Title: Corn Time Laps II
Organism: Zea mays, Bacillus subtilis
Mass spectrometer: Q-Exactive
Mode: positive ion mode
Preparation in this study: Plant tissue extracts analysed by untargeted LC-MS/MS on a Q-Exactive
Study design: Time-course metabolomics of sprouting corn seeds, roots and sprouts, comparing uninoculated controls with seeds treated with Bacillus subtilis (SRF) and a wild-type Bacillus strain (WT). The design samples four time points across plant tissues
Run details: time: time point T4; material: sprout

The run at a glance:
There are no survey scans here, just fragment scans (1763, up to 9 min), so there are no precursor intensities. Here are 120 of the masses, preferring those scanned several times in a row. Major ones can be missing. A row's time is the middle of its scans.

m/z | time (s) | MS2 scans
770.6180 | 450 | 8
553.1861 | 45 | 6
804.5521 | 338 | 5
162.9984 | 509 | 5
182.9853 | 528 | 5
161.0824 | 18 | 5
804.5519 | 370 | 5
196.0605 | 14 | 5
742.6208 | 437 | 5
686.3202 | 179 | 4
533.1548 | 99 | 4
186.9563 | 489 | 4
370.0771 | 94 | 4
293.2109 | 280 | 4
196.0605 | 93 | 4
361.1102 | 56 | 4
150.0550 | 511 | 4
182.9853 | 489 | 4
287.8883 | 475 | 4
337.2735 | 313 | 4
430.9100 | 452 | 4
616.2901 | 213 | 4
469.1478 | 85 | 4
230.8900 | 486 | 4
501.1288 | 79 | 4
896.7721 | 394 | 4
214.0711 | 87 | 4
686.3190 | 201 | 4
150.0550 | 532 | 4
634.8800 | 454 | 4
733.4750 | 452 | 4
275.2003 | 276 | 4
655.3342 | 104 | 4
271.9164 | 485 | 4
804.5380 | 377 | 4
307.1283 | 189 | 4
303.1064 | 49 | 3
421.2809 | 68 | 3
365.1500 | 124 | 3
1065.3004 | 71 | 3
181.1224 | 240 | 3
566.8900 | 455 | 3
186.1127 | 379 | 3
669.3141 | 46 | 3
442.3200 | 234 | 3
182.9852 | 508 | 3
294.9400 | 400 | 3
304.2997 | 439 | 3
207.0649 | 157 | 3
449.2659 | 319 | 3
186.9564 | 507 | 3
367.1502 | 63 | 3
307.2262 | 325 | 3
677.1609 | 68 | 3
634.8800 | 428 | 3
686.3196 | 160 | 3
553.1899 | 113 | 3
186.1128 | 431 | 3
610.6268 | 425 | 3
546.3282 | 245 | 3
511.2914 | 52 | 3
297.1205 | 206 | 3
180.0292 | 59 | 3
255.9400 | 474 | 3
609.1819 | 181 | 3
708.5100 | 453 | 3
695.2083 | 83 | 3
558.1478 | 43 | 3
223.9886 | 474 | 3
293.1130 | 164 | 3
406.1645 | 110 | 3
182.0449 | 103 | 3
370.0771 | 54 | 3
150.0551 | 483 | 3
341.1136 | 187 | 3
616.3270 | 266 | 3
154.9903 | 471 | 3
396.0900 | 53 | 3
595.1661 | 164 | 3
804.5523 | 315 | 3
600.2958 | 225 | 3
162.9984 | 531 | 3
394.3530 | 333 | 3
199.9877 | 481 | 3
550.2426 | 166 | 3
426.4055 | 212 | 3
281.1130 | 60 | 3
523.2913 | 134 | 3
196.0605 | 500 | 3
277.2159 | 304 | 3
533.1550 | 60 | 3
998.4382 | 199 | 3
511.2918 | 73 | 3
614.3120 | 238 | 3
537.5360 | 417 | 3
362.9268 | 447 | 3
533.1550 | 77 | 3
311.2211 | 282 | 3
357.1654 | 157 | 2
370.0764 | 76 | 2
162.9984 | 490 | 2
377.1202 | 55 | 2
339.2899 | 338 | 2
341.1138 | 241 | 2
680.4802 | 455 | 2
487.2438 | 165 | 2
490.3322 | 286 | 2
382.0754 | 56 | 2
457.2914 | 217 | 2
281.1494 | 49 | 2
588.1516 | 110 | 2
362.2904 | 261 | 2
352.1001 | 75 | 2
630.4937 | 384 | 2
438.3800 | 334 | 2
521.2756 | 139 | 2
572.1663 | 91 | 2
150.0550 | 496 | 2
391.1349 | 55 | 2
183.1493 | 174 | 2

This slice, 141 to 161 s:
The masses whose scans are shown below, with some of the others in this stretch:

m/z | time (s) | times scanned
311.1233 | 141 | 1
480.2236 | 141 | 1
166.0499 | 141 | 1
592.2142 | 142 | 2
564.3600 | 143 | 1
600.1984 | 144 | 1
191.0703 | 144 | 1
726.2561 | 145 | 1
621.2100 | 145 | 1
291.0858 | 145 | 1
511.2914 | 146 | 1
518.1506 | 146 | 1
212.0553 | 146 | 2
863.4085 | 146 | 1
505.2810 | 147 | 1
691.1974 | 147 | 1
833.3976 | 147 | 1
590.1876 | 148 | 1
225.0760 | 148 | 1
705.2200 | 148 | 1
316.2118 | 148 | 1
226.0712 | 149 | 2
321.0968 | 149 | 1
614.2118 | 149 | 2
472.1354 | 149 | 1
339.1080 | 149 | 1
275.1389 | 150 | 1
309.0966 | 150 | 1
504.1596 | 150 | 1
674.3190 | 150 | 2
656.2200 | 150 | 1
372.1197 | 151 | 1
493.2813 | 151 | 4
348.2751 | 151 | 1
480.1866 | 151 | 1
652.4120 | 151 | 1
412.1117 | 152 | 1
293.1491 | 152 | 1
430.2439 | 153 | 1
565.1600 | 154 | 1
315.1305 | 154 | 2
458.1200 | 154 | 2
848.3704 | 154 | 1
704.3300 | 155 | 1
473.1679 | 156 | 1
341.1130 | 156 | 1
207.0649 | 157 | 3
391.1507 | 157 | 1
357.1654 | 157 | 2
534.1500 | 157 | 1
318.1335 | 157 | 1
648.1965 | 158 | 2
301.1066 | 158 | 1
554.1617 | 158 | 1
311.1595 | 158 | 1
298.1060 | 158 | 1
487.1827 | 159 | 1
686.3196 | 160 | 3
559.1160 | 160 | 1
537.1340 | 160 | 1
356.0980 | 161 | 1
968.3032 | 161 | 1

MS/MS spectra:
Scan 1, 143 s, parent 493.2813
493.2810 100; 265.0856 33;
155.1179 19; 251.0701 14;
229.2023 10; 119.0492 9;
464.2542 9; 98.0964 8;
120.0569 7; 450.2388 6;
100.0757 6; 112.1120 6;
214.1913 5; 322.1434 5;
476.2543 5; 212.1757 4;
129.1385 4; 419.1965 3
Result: Tentatively O=C1C2c3cc(ccc3OC2c2ccc(O)cc2)C2CC(O)=NCCCN1CCCCNCCCN2 or a related isomer (C28H36N4O4, [M+H]+). Confidence 0.52. Likely class: 2-arylbenzofuran flavonoids.
Possible structures for C28H36N4O4 [M+H]+ (probability):
- O=C1C2c3cc(ccc3OC2c2ccc(O)cc2)C2CC(O)=NCCCN1CCCCNCCCN2 (0.35)
- O=C1CC2NCCCNCCCCN(CCCN1)C(=O)C=Cc1ccc(O)c(c1)Oc1ccc2cc1 (0.12)
- O=C1CC2NCCCNCCCCN(CCCN1)C(=O)C1c3c(cccc32)OC1c1ccc(O)cc1 (0.11)
- O=C1CC2NCCCCNCCCN(CCCN1)C(=O)C1c3cc2ccc3OC1c1ccc(O)cc1 (0.06)
- none of these (0.36)
Annotated peaks:
- 98.0964 C6H12N+
- 100.0757 C5H10NO+
- 112.1120 C7H14N+
- 119.0492 C8H7O+
- 120.0569 C8H8O+•
- 129.1385 C7H17N2+
- 155.1179 C8H15N2O+
- 212.1757 C11H22N3O+
- 214.1913 C11H24N3O+
- 229.2023 C11H25N4O+
- 251.0701 C16H11O3+
- 265.0856 C17H13O3+
- 322.1434 C20H20NO3+
- 419.1965 C25H27N2O4+ loss of C3H10N2
- 450.2388 C26H32N3O4+ loss of C2H5N
- 464.2542 C27H34N3O4+ loss of CH3N
- 476.2543 C28H34N3O4+ loss of NH3
- 493.2810 C28H37N4O4+ precursor

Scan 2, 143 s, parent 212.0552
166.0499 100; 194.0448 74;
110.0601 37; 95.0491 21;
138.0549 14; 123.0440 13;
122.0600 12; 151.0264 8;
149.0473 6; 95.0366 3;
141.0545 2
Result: [M+H]+ of C9H9NO5, probably DIMBOA, COc1ccc2c(c1)OC(O)C(=O)N2O. Confidence 0.80. Likely class: Benzoxazines.
Possible structures for C9H9NO5 [M+H]+ (probability):
- DIMBOA, COc1ccc2c(c1)OC(O)C(=O)N2O (0.80)
- none of these (0.20)
Annotated peaks:
- 95.0491 C6H7O+
- 110.0601 C6H8NO+
- 122.0600 C7H8NO+ loss of C2H2O4
- 123.0440 C7H7O2+ loss of C2H3NO3
- 138.0549 C7H8NO2+ loss of C2H2O3
- 166.0499 C8H8NO3+ loss of CH2O2
- 194.0448 C9H8NO4+ loss of H2O

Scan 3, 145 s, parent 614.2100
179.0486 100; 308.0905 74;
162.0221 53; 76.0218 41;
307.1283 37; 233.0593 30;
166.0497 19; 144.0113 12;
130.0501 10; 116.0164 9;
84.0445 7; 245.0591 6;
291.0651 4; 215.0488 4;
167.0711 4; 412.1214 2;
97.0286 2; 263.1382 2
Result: Tentative composition C25H36N5O11S+. Confidence 0.56. Likely class: Carboxylic acids and derivatives.
Annotated peaks:
- 76.0218 C2H6NS+
- 84.0445 C4H6NO+
- 116.0164 C4H6NOS+
- 130.0501 C5H8NO3+
- 144.0113 C5H6NO2S+
- 162.0221 C5H8NO3S+
- 166.0497 C8H8NO3+
- 307.1283 C15H19N2O5+

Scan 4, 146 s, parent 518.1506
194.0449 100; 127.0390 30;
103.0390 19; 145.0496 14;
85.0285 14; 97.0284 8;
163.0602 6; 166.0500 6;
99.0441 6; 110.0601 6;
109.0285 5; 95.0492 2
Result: The ion is C21H28NO14+. Confidence 1.00.
Annotated peaks:
- 85.0285 C4H5O2+
- 97.0284 C5H5O2+
- 99.0441 C5H7O2+
- 103.0390 C4H7O3+
- 109.0285 C6H5O2+
- 110.0601 C6H8NO+
- 127.0390 C6H7O3+
- 145.0496 C6H9O4+
- 163.0602 C6H11O5+
- 166.0500 C8H8NO3+
- 194.0449 C9H8NO4+

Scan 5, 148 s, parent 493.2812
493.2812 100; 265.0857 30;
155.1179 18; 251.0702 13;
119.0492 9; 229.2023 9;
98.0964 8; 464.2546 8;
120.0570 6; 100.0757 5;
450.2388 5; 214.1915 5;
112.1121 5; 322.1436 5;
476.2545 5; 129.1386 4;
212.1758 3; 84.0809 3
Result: Tentatively O=C1C2c3cc(ccc3OC2c2ccc(O)cc2)C2CC(O)=NCCCN1CCCCNCCCN2 or a related isomer (C28H36N4O4, [M+H]+). Confidence 0.52.
Possible structures for C28H36N4O4 [M+H]+ (probability):
- O=C1C2c3cc(ccc3OC2c2ccc(O)cc2)C2CC(O)=NCCCN1CCCCNCCCN2 (0.35)
- O=C1CC2NCCCNCCCCN(CCCN1)C(=O)C=Cc1ccc(O)c(c1)Oc1ccc2cc1 (0.12)
- O=C1CC2NCCCNCCCCN(CCCN1)C(=O)C1c3c(cccc32)OC1c1ccc(O)cc1 (0.11)
- O=C1CC2NCCCCNCCCN(CCCN1)C(=O)C1c3cc2ccc3OC1c1ccc(O)cc1 (0.06)
- none of these (0.36)
Annotated peaks:
- 84.0809 C5H10N+
- 98.0964 C6H12N+
- 100.0757 C5H10NO+
- 112.1121 C7H14N+
- 119.0492 C8H7O+
- 120.0570 C8H8O+•
- 129.1386 C7H17N2+
- 155.1179 C8H15N2O+
- 212.1758 C11H22N3O+
- 214.1915 C11H24N3O+
- 229.2023 C11H25N4O+
- 251.0702 C16H11O3+
- 265.0857 C17H13O3+
- 322.1436 C20H20NO3+
- 450.2388 C26H32N3O4+ loss of C2H5N
- 464.2546 C27H34N3O4+ loss of CH3N
- 476.2545 C28H34N3O4+ loss of NH3
- 493.2812 C28H37N4O4+ precursor

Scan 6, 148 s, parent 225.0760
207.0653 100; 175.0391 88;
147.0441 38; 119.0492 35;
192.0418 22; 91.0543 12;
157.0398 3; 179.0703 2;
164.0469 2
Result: Sinapic acid, C11H12O5, [M+H]+, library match (level 2). SMILES C(=Cc1cc(OC)c(O)c(OC)c1)C(=O)O. Belongs to Cinnamic acids and derivatives.
Annotated peaks:
- 91.0543 C7H7+ benzyl/tropylium
- 119.0492 C8H7O+
- 147.0441 C9H7O2+ coumaroyl acylium
- 175.0391 C10H7O3+
- 179.0703 C10H11O3+ loss of CH2O2
- 192.0418 C10H8O4+•
- 207.0653 C11H11O4+ loss of H2O

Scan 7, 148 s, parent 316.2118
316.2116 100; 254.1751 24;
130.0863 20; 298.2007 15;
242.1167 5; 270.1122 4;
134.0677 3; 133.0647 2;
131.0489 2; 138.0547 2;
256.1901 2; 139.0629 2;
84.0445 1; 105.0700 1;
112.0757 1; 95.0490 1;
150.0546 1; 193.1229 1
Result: Tentative composition C16H30NO5+. Confidence 0.87.
Annotated peaks:
- 130.0863 C6H12NO2+
- 131.0489 C9H7O+
- 133.0647 C9H9O+
- 138.0547 C7H8NO2+
- 254.1751 C14H24NO3+ loss of C2H6O2
- 256.1901 C14H26NO3+ loss of C2H4O2
- 298.2007 C16H28NO4+ loss of H2O
- 316.2116 C16H30NO5+ precursor

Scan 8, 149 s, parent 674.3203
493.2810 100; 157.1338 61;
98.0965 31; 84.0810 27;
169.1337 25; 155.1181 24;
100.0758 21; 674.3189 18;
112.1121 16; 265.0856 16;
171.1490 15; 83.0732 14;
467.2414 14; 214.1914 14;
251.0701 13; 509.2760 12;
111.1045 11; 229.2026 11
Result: Fragments with one fitting formula: 169.1337 C9H17N2O+, 157.1338 C8H17N2O+, 155.1181 C8H15N2O+, 112.1121 C7H14N+, 100.0758 C5H10NO+, 98.0965 C6H12N+, 84.0810 C5H10N+. Commonly read as 84.0810 (lysine or pipecolate immonium), though other structures fit.

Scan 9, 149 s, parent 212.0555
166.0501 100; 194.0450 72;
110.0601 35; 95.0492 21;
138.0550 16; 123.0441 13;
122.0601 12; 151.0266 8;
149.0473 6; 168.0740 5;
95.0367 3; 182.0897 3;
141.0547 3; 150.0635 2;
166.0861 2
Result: [M+H]+ of C9H9NO5, probably DIMBOA, COc1ccc2c(c1)OC(O)C(=O)N2O. Confidence 0.80.
Possible structures for C9H9NO5 [M+H]+ (probability):
- DIMBOA, COc1ccc2c(c1)OC(O)C(=O)N2O (0.80)
- none of these (0.20)
Annotated peaks:
- 95.0492 C6H7O+
- 110.0601 C6H8NO+
- 122.0601 C7H8NO+ loss of C2H2O4
- 123.0441 C7H7O2+ loss of C2H3NO3
- 138.0550 C7H8NO2+ loss of C2H2O3
- 166.0501 C8H8NO3+ loss of CH2O2
- 194.0450 C9H8NO4+ loss of H2O

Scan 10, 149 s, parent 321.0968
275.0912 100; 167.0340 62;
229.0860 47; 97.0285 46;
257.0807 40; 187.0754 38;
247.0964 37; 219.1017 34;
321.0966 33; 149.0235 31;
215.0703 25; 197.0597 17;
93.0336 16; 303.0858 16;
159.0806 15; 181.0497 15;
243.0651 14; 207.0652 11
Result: C16H17O7+; most likely C16H16O7 as [M+H]+. No structure assigned. Confidence 0.75.
Annotated peaks:
- 93.0336 C6H5O+
- 97.0285 C5H5O2+
- 149.0235 C8H5O3+
- 159.0806 C11H11O+
- 167.0340 C8H7O4+
- 181.0497 C9H9O4+
- 187.0754 C12H11O2+
- 197.0597 C13H9O2+
- 207.0652 C11H11O4+
- 215.0703 C13H11O3+
- 219.1017 C13H15O3+
- 229.0860 C14H13O3+ loss of C2H4O4
- 243.0651 C14H11O4+ loss of C2H6O3
- 247.0964 C14H15O4+ loss of C2H2O3
- 257.0807 C15H13O4+ loss of CH2O2 + H2O
- 275.0912 C15H15O5+ loss of CH2O2
- 303.0858 C16H15O6+ loss of H2O
- 321.0966 C16H17O7+ precursor

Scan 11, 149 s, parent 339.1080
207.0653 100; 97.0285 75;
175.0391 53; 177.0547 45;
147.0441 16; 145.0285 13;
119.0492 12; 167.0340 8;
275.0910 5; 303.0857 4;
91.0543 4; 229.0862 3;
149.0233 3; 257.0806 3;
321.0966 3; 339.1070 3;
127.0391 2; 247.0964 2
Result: The ion is C16H19O8+. Confidence 1.00.
Annotated peaks:
- 97.0285 C5H5O2+
- 119.0492 C8H7O+
- 145.0285 C9H5O2+
- 147.0441 C9H7O2+
- 167.0340 C8H7O4+
- 175.0391 C10H7O3+
- 177.0547 C10H9O3+
- 207.0653 C11H11O4+
- 275.0910 C15H15O5+ loss of CH2O2 + H2O
- 303.0857 C16H15O6+ loss of 2 H2O
- 339.1070 C16H19O8+ precursor

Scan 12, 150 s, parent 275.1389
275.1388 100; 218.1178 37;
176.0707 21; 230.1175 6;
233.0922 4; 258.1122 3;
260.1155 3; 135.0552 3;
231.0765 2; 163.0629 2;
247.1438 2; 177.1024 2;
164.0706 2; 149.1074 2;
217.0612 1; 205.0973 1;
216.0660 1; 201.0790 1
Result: The ion is C15H19N2O3+. Confidence 0.99.
Annotated peaks:
- 135.0552 C7H7N2O+
- 149.1074 C9H13N2+
- 164.0706 C9H10NO2+
- 176.0707 C10H10NO2+ loss of C5H9NO
- 177.1024 C10H13N2O+ loss of C5H6O2
- 218.1178 C13H16NO2+ loss of C2H3NO
- 230.1175 C14H16NO2+ loss of CH3NO
- 231.0765 C12H11N2O3+ loss of C3H8
- 233.0922 C12H13N2O3+ loss of C3H6
- 247.1438 C14H19N2O2+ loss of CO
- 258.1122 C15H16NO3+ loss of NH3
- 275.1388 C15H19N2O3+ precursor

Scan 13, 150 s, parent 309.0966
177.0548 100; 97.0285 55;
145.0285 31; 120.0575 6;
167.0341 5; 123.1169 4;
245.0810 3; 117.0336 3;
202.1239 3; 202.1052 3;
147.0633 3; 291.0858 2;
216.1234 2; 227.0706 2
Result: The ion is C15H17O7+. Confidence 0.99. Likely class: Cinnamic acids and derivatives.
Annotated peaks:
- 97.0285 C5H5O2+
- 145.0285 C9H5O2+
- 167.0341 C8H7O4+
- 177.0548 C10H9O3+

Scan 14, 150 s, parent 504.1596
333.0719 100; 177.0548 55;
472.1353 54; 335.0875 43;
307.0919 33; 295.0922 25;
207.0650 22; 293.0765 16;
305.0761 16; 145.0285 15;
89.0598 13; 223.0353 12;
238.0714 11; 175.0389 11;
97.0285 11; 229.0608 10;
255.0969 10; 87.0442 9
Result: Reads as calcium adduct ion (CaC17H33N2O11Na+). Confidence 0.52.

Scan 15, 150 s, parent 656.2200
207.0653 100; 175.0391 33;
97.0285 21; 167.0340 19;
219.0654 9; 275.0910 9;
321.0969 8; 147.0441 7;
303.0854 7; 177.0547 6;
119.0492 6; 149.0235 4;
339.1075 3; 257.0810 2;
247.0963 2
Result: Formula candidates: C29H38NO16+, score 0.66. Top candidate: [M+NH4]+ of C29H34O16. Assuming C29H38NO16+: peaks explained: 321.0969 C16H17O7+, 303.0854 C16H15O6+, 275.0910 C15H15O5+, 219.0654 C12H11O4+, 207.0653 C11H11O4+, 177.0547 C10H9O3+, 175.0391 C10H7O3+, 167.0340 C8H7O4+, 147.0441 C9H7O2+, 119.0492 C8H7O+, 97.0285 C5H5O2+.

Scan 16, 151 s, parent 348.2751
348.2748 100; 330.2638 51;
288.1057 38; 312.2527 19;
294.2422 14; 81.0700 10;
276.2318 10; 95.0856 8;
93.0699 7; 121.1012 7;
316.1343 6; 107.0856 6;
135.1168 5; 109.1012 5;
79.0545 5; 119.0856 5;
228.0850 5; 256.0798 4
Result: C18H38NO5+; most likely C18H37NO5 as [M+H]+. No structure assigned. Confidence 0.94.
Annotated peaks:
- 79.0545 C6H7+
- 81.0700 C6H9+
- 93.0699 C7H9+
- 95.0856 C7H11+
- 107.0856 C8H11+
- 109.1012 C8H13+
- 119.0856 C9H11+
- 121.1012 C9H13+
- 135.1168 C10H15+
- 276.2318 C18H30NO+
- 294.2422 C18H32NO2+ loss of 3 H2O
- 312.2527 C18H34NO3+ loss of 2 H2O
- 330.2638 C18H36NO4+ loss of H2O
- 348.2748 C18H38NO5+ precursor

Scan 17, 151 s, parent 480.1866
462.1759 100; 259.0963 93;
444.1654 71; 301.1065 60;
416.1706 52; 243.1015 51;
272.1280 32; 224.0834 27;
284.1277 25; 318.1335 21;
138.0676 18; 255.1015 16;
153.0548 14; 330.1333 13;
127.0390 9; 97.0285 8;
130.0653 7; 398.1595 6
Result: The ion is C23H30NO10+. Confidence 0.98.
Annotated peaks:
- 97.0285 C5H5O2+
- 127.0390 C6H7O3+
- 130.0653 C9H8N+
- 138.0676 C8H10O2+•
- 153.0548 C8H9O3+
- 224.0834 C15H12O2+•
- 243.1015 C15H15O3+
- 255.1015 C16H15O3+
- 259.0963 C15H15O4+
- 272.1280 C16H18NO3+
- 284.1277 C17H18NO3+
- 301.1065 C17H17O5+
- 318.1335 C17H20NO5+
- 330.1333 C18H20NO5+
- 398.1595 C22H24NO6+
- 416.1706 C22H26NO7+ loss of CH2O2 + H2O
- 444.1654 C23H26NO8+ loss of 2 H2O
- 462.1759 C23H28NO9+ loss of H2O

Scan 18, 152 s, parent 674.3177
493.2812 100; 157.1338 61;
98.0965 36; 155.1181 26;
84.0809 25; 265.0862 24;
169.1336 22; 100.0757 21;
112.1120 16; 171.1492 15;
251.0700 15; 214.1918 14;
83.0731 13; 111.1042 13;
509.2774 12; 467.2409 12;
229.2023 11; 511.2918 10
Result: Fragments with one fitting formula: 169.1336 C9H17N2O+, 157.1338 C8H17N2O+, 155.1181 C8H15N2O+, 112.1120 C7H14N+, 100.0757 C5H10NO+, 98.0965 C6H12N+, 84.0809 C5H10N+. Commonly read as 84.0809 (lysine or pipecolate immonium), though other structures fit.

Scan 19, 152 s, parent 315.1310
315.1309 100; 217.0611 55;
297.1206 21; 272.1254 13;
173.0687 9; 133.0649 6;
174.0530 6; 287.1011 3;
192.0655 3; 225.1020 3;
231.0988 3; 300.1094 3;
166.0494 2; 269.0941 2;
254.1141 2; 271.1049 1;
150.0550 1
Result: C15H20N2NaO4+; most likely C15H20N2O4 as [M+Na]+. No structure assigned. Confidence 0.83. Likely class: Benzene and substituted derivatives.
Possible structures for C15H20N2O4 [M+Na]+ (probability):
- 4-(n-acetylamino)-3-[n-(2-ethylbutanoylamino)]benzoic acid, CCC(CC)C(=O)Nc1cc(C(=O)O)ccc1NC(C)=O (0.38)
- none of these (0.62)
Annotated peaks:
- 133.0649 C9H9O+
- 166.0494 C8H8NO3+
- 173.0687 C8H10N2NaO+
- 174.0530 C8H9NNaO2+
- 192.0655 C10H10NO3+
- 217.0611 C11H9N2O3+
- 225.1020 C14H13N2O+
- 231.0988 C12H16NaO3+ loss of C3H4N2O
- 272.1254 C14H19NNaO3+ loss of HNCO
- 287.1011 C13H16N2NaO4+ loss of C2H4
- 297.1206 C15H18N2NaO3+ loss of H2O
- 315.1309 C15H20N2NaO4+ precursor

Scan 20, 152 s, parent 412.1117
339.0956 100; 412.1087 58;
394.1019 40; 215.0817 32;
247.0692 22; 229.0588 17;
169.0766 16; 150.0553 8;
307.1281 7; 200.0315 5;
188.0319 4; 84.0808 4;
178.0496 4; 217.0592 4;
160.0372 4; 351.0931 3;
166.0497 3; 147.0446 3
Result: Losses from the precursor: H2O to 394.1019. Formula candidates: C18H19N3NaO7+, score 0.48.

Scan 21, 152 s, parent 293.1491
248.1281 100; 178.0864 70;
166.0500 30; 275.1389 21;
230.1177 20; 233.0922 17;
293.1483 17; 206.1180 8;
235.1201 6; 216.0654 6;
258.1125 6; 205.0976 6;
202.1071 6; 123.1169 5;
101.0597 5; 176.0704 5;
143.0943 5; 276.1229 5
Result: Comes out with scan 19, and the two masses fit one molecule, C15H20N2O4, as [M+Na]+ there and [M+H]+ here. The ion is then C15H21N2O4+.
Annotated peaks:
- 101.0597 C5H9O2+
- 123.1169 C9H15+
- 166.0500 C8H8NO3+
- 176.0704 C10H10NO2+
- 178.0864 C10H12NO2+
- 202.1071 C9H16NO4+ loss of C6H5N
- 205.0976 C11H13N2O2+ loss of C4H8O2
- 206.1180 C12H16NO2+ loss of C3H5NO2
- 216.0654 C12H10NO3+
- 230.1177 C14H16NO2+ loss of CH5NO2
- 233.0922 C12H13N2O3+ loss of C3H8O
- 248.1281 C14H18NO3+ loss of CH3NO
- 258.1125 C15H16NO3+ loss of H2O + NH3
- 275.1389 C15H19N2O3+ loss of H2O
- 276.1229 C15H18NO4+ loss of NH3
- 293.1483 C15H21N2O4+ precursor

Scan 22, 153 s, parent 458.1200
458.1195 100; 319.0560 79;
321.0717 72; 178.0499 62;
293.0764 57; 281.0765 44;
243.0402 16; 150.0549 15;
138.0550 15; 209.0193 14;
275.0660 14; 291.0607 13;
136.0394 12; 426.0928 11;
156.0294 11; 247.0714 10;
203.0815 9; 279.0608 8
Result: Losses from the precursor: CH4O to 426.0928. Fragments with one fitting formula: 156.0294 C6H6NO4+, 138.0550 C7H8NO2+. Formula candidates: C21H20N3O9+, score 0.37.

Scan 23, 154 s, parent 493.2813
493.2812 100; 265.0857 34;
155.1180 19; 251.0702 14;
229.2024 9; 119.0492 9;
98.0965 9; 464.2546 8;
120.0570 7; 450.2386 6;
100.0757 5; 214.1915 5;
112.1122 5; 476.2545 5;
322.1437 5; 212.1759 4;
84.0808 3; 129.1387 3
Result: Tentatively O=C1C2c3cc(ccc3OC2c2ccc(O)cc2)C2CC(O)=NCCCN1CCCCNCCCN2 or a related isomer (C28H36N4O4, [M+H]+). Confidence 0.52. Likely class: 2-arylbenzofuran flavonoids.
Possible structures for C28H36N4O4 [M+H]+ (probability):
- O=C1C2c3cc(ccc3OC2c2ccc(O)cc2)C2CC(O)=NCCCN1CCCCNCCCN2 (0.35)
- O=C1CC2NCCCNCCCCN(CCCN1)C(=O)C=Cc1ccc(O)c(c1)Oc1ccc2cc1 (0.12)
- O=C1CC2NCCCNCCCCN(CCCN1)C(=O)C1c3c(cccc32)OC1c1ccc(O)cc1 (0.11)
- O=C1CC2NCCCCNCCCN(CCCN1)C(=O)C1c3cc2ccc3OC1c1ccc(O)cc1 (0.06)
- none of these (0.36)
Annotated peaks:
- 84.0808 C5H10N+
- 98.0965 C6H12N+
- 100.0757 C5H10NO+
- 112.1122 C7H14N+
- 119.0492 C8H7O+
- 120.0570 C8H8O+•
- 129.1387 C7H17N2+
- 155.1180 C8H15N2O+
- 212.1759 C11H22N3O+
- 214.1915 C11H24N3O+
- 229.2024 C11H25N4O+
- 251.0702 C16H11O3+
- 265.0857 C17H13O3+
- 322.1437 C20H20NO3+
- 450.2386 C26H32N3O4+ loss of C2H5N
- 464.2546 C27H34N3O4+ loss of CH3N
- 476.2545 C28H34N3O4+ loss of NH3
- 493.2812 C28H37N4O4+ precursor

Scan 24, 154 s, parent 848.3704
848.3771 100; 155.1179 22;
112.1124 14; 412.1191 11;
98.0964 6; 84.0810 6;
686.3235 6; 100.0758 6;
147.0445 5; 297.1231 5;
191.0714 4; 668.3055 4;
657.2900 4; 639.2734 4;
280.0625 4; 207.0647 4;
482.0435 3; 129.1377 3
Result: Losses from the precursor: C6H12O6 to 668.3055. Fragments with one fitting formula: 155.1179 C8H15N2O+, 112.1124 C7H14N+, 100.0758 C5H10NO+, 98.0964 C6H12N+, 84.0810 C5H10N+. Commonly read as 84.0810 (lysine or pipecolate immonium), though other structures fit.

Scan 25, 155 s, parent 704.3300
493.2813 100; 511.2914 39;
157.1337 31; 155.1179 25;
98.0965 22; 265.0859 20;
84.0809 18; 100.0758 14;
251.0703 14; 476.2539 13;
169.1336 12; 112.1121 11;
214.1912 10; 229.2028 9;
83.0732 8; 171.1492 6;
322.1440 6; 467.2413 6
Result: Fragments with one fitting formula: 169.1336 C9H17N2O+, 157.1337 C8H17N2O+, 155.1179 C8H15N2O+, 112.1121 C7H14N+, 100.0758 C5H10NO+, 98.0965 C6H12N+, 84.0809 C5H10N+. Commonly read as 84.0809 (lysine or pipecolate immonium), though other structures fit.

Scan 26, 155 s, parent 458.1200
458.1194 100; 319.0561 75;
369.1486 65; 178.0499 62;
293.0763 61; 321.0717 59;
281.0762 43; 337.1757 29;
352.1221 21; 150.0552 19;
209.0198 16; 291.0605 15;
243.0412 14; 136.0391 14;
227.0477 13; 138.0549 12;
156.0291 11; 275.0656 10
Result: Not annotated.

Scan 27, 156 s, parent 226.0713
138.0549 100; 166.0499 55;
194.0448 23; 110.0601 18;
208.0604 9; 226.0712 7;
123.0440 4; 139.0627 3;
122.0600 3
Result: Tentatively HDMBOA, COc1ccc2c(c1)OC(O)C(=O)N2OC (C10H11NO5, [M+H]+). Confidence 0.65.
Possible structures for C10H11NO5 [M+H]+ (probability):
- HDMBOA, COc1ccc2c(c1)OC(O)C(=O)N2OC (0.65)
- COC(=O)C(=O)Nc1cc(OC)ccc1O (in silico) (0.03)
- none of these (0.32)
Annotated peaks:
- 110.0601 C6H8NO+
- 123.0440 C7H7O2+
- 138.0549 C7H8NO2+ loss of C3H4O3
- 166.0499 C8H8NO3+ loss of C2H4O2
- 194.0448 C9H8NO4+ loss of CH4O
- 208.0604 C10H10NO4+ loss of H2O
- 226.0712 C10H12NO5+ precursor

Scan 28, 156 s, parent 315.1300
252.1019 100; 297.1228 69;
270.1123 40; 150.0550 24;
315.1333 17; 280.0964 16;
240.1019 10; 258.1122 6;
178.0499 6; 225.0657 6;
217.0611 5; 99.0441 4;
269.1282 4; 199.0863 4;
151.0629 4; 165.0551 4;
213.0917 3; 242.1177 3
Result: Tentative composition C15H20N2NaO4+. This scan alone may not settle the call.

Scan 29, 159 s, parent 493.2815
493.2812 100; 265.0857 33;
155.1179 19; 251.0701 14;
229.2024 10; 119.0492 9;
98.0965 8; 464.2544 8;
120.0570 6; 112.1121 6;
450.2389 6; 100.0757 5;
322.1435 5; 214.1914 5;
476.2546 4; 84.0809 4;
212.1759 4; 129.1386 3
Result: Tentatively O=C1C2c3cc(ccc3OC2c2ccc(O)cc2)C2CC(O)=NCCCN1CCCCNCCCN2 or a related isomer (C28H36N4O4, [M+H]+). Confidence 0.52. Likely class: 2-arylbenzofuran flavonoids.
Possible structures for C28H36N4O4 [M+H]+ (probability):
- O=C1C2c3cc(ccc3OC2c2ccc(O)cc2)C2CC(O)=NCCCN1CCCCNCCCN2 (0.35)
- O=C1CC2NCCCNCCCCN(CCCN1)C(=O)C=Cc1ccc(O)c(c1)Oc1ccc2cc1 (0.12)
- O=C1CC2NCCCNCCCCN(CCCN1)C(=O)C1c3c(cccc32)OC1c1ccc(O)cc1 (0.11)
- O=C1CC2NCCCCNCCCN(CCCN1)C(=O)C1c3cc2ccc3OC1c1ccc(O)cc1 (0.06)
- none of these (0.36)
Annotated peaks:
- 84.0809 C5H10N+
- 98.0965 C6H12N+
- 100.0757 C5H10NO+
- 112.1121 C7H14N+
- 119.0492 C8H7O+
- 120.0570 C8H8O+•
- 129.1386 C7H17N2+
- 155.1179 C8H15N2O+
- 212.1759 C11H22N3O+
- 214.1914 C11H24N3O+
- 229.2024 C11H25N4O+
- 251.0701 C16H11O3+
- 265.0857 C17H13O3+
- 322.1435 C20H20NO3+
- 450.2389 C26H32N3O4+ loss of C2H5N
- 464.2544 C27H34N3O4+ loss of CH3N
- 476.2546 C28H34N3O4+ loss of NH3
- 493.2812 C28H37N4O4+ precursor

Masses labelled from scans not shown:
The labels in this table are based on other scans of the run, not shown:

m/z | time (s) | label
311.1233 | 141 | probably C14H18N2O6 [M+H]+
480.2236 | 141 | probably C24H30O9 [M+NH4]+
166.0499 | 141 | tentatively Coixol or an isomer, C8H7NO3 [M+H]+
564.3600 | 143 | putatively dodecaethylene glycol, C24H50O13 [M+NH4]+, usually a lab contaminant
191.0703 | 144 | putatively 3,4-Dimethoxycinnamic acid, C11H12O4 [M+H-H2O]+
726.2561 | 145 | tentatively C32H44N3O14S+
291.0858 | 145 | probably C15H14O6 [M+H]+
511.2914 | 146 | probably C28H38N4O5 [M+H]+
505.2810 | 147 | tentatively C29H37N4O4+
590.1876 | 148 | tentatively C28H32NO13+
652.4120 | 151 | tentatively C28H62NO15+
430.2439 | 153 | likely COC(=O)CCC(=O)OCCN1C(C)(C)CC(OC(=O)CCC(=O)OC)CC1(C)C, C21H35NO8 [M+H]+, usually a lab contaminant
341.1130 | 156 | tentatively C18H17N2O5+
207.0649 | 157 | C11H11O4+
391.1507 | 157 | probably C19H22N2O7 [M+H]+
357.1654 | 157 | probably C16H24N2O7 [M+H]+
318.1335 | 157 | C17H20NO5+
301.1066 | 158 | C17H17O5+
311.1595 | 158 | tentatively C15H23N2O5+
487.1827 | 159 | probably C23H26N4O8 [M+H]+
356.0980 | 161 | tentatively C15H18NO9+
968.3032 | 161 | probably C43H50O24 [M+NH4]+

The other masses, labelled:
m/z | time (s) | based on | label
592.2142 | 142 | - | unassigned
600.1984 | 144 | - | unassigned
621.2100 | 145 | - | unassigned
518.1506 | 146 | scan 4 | C21H28NO14+
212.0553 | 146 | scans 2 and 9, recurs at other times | likely DIMBOA, C9H9NO5 [M+H]+ (perhaps background, or a peak's tail)
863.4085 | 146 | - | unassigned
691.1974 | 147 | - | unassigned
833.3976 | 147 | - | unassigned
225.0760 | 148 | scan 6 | putatively Sinapic acid, C11H12O5 [M+H]+
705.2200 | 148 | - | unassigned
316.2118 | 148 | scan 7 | tentatively C16H30NO5+
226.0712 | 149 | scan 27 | tentatively HDMBOA, C10H11NO5 [M+H]+
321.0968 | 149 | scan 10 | probably C16H16O7 [M+H]+
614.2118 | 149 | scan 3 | tentatively C25H36N5O11S+
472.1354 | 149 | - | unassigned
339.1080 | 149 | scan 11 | C16H19O8+
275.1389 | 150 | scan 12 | C15H19N2O3+
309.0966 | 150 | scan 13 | C15H17O7+
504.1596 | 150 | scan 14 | probably a calcium adduct ion
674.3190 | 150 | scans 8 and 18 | unassigned
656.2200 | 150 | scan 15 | unassigned
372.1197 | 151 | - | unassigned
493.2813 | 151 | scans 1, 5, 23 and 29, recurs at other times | tentatively O=C1C2c3cc(ccc3OC2c2ccc(O)cc2)C2CC(O)=NCCCN1CCCCNCCCN2 or an isomer, C28H36N4O4 [M+H]+ (perhaps background, or a peak's tail)
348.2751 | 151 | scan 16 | probably C18H37NO5 [M+H]+
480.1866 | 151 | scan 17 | C23H30NO10+
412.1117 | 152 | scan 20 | unassigned
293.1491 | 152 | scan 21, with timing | probably [M+H]+ of the molecule that gives 315.1305 (C15H20N2O4)
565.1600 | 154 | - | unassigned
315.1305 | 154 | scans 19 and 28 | probably C15H20N2O4 [M+Na]+
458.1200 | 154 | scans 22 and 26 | unassigned
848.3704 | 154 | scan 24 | unassigned
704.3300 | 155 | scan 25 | unassigned
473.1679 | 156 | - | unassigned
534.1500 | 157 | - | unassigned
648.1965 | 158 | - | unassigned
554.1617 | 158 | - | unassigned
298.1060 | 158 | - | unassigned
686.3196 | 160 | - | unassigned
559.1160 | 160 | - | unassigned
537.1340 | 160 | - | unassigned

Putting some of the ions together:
- At 154 s, 2 masses probably come from one molecule, C15H20N2O4: 315.1305 [M+Na]+ and 293.1491 [M+H]+.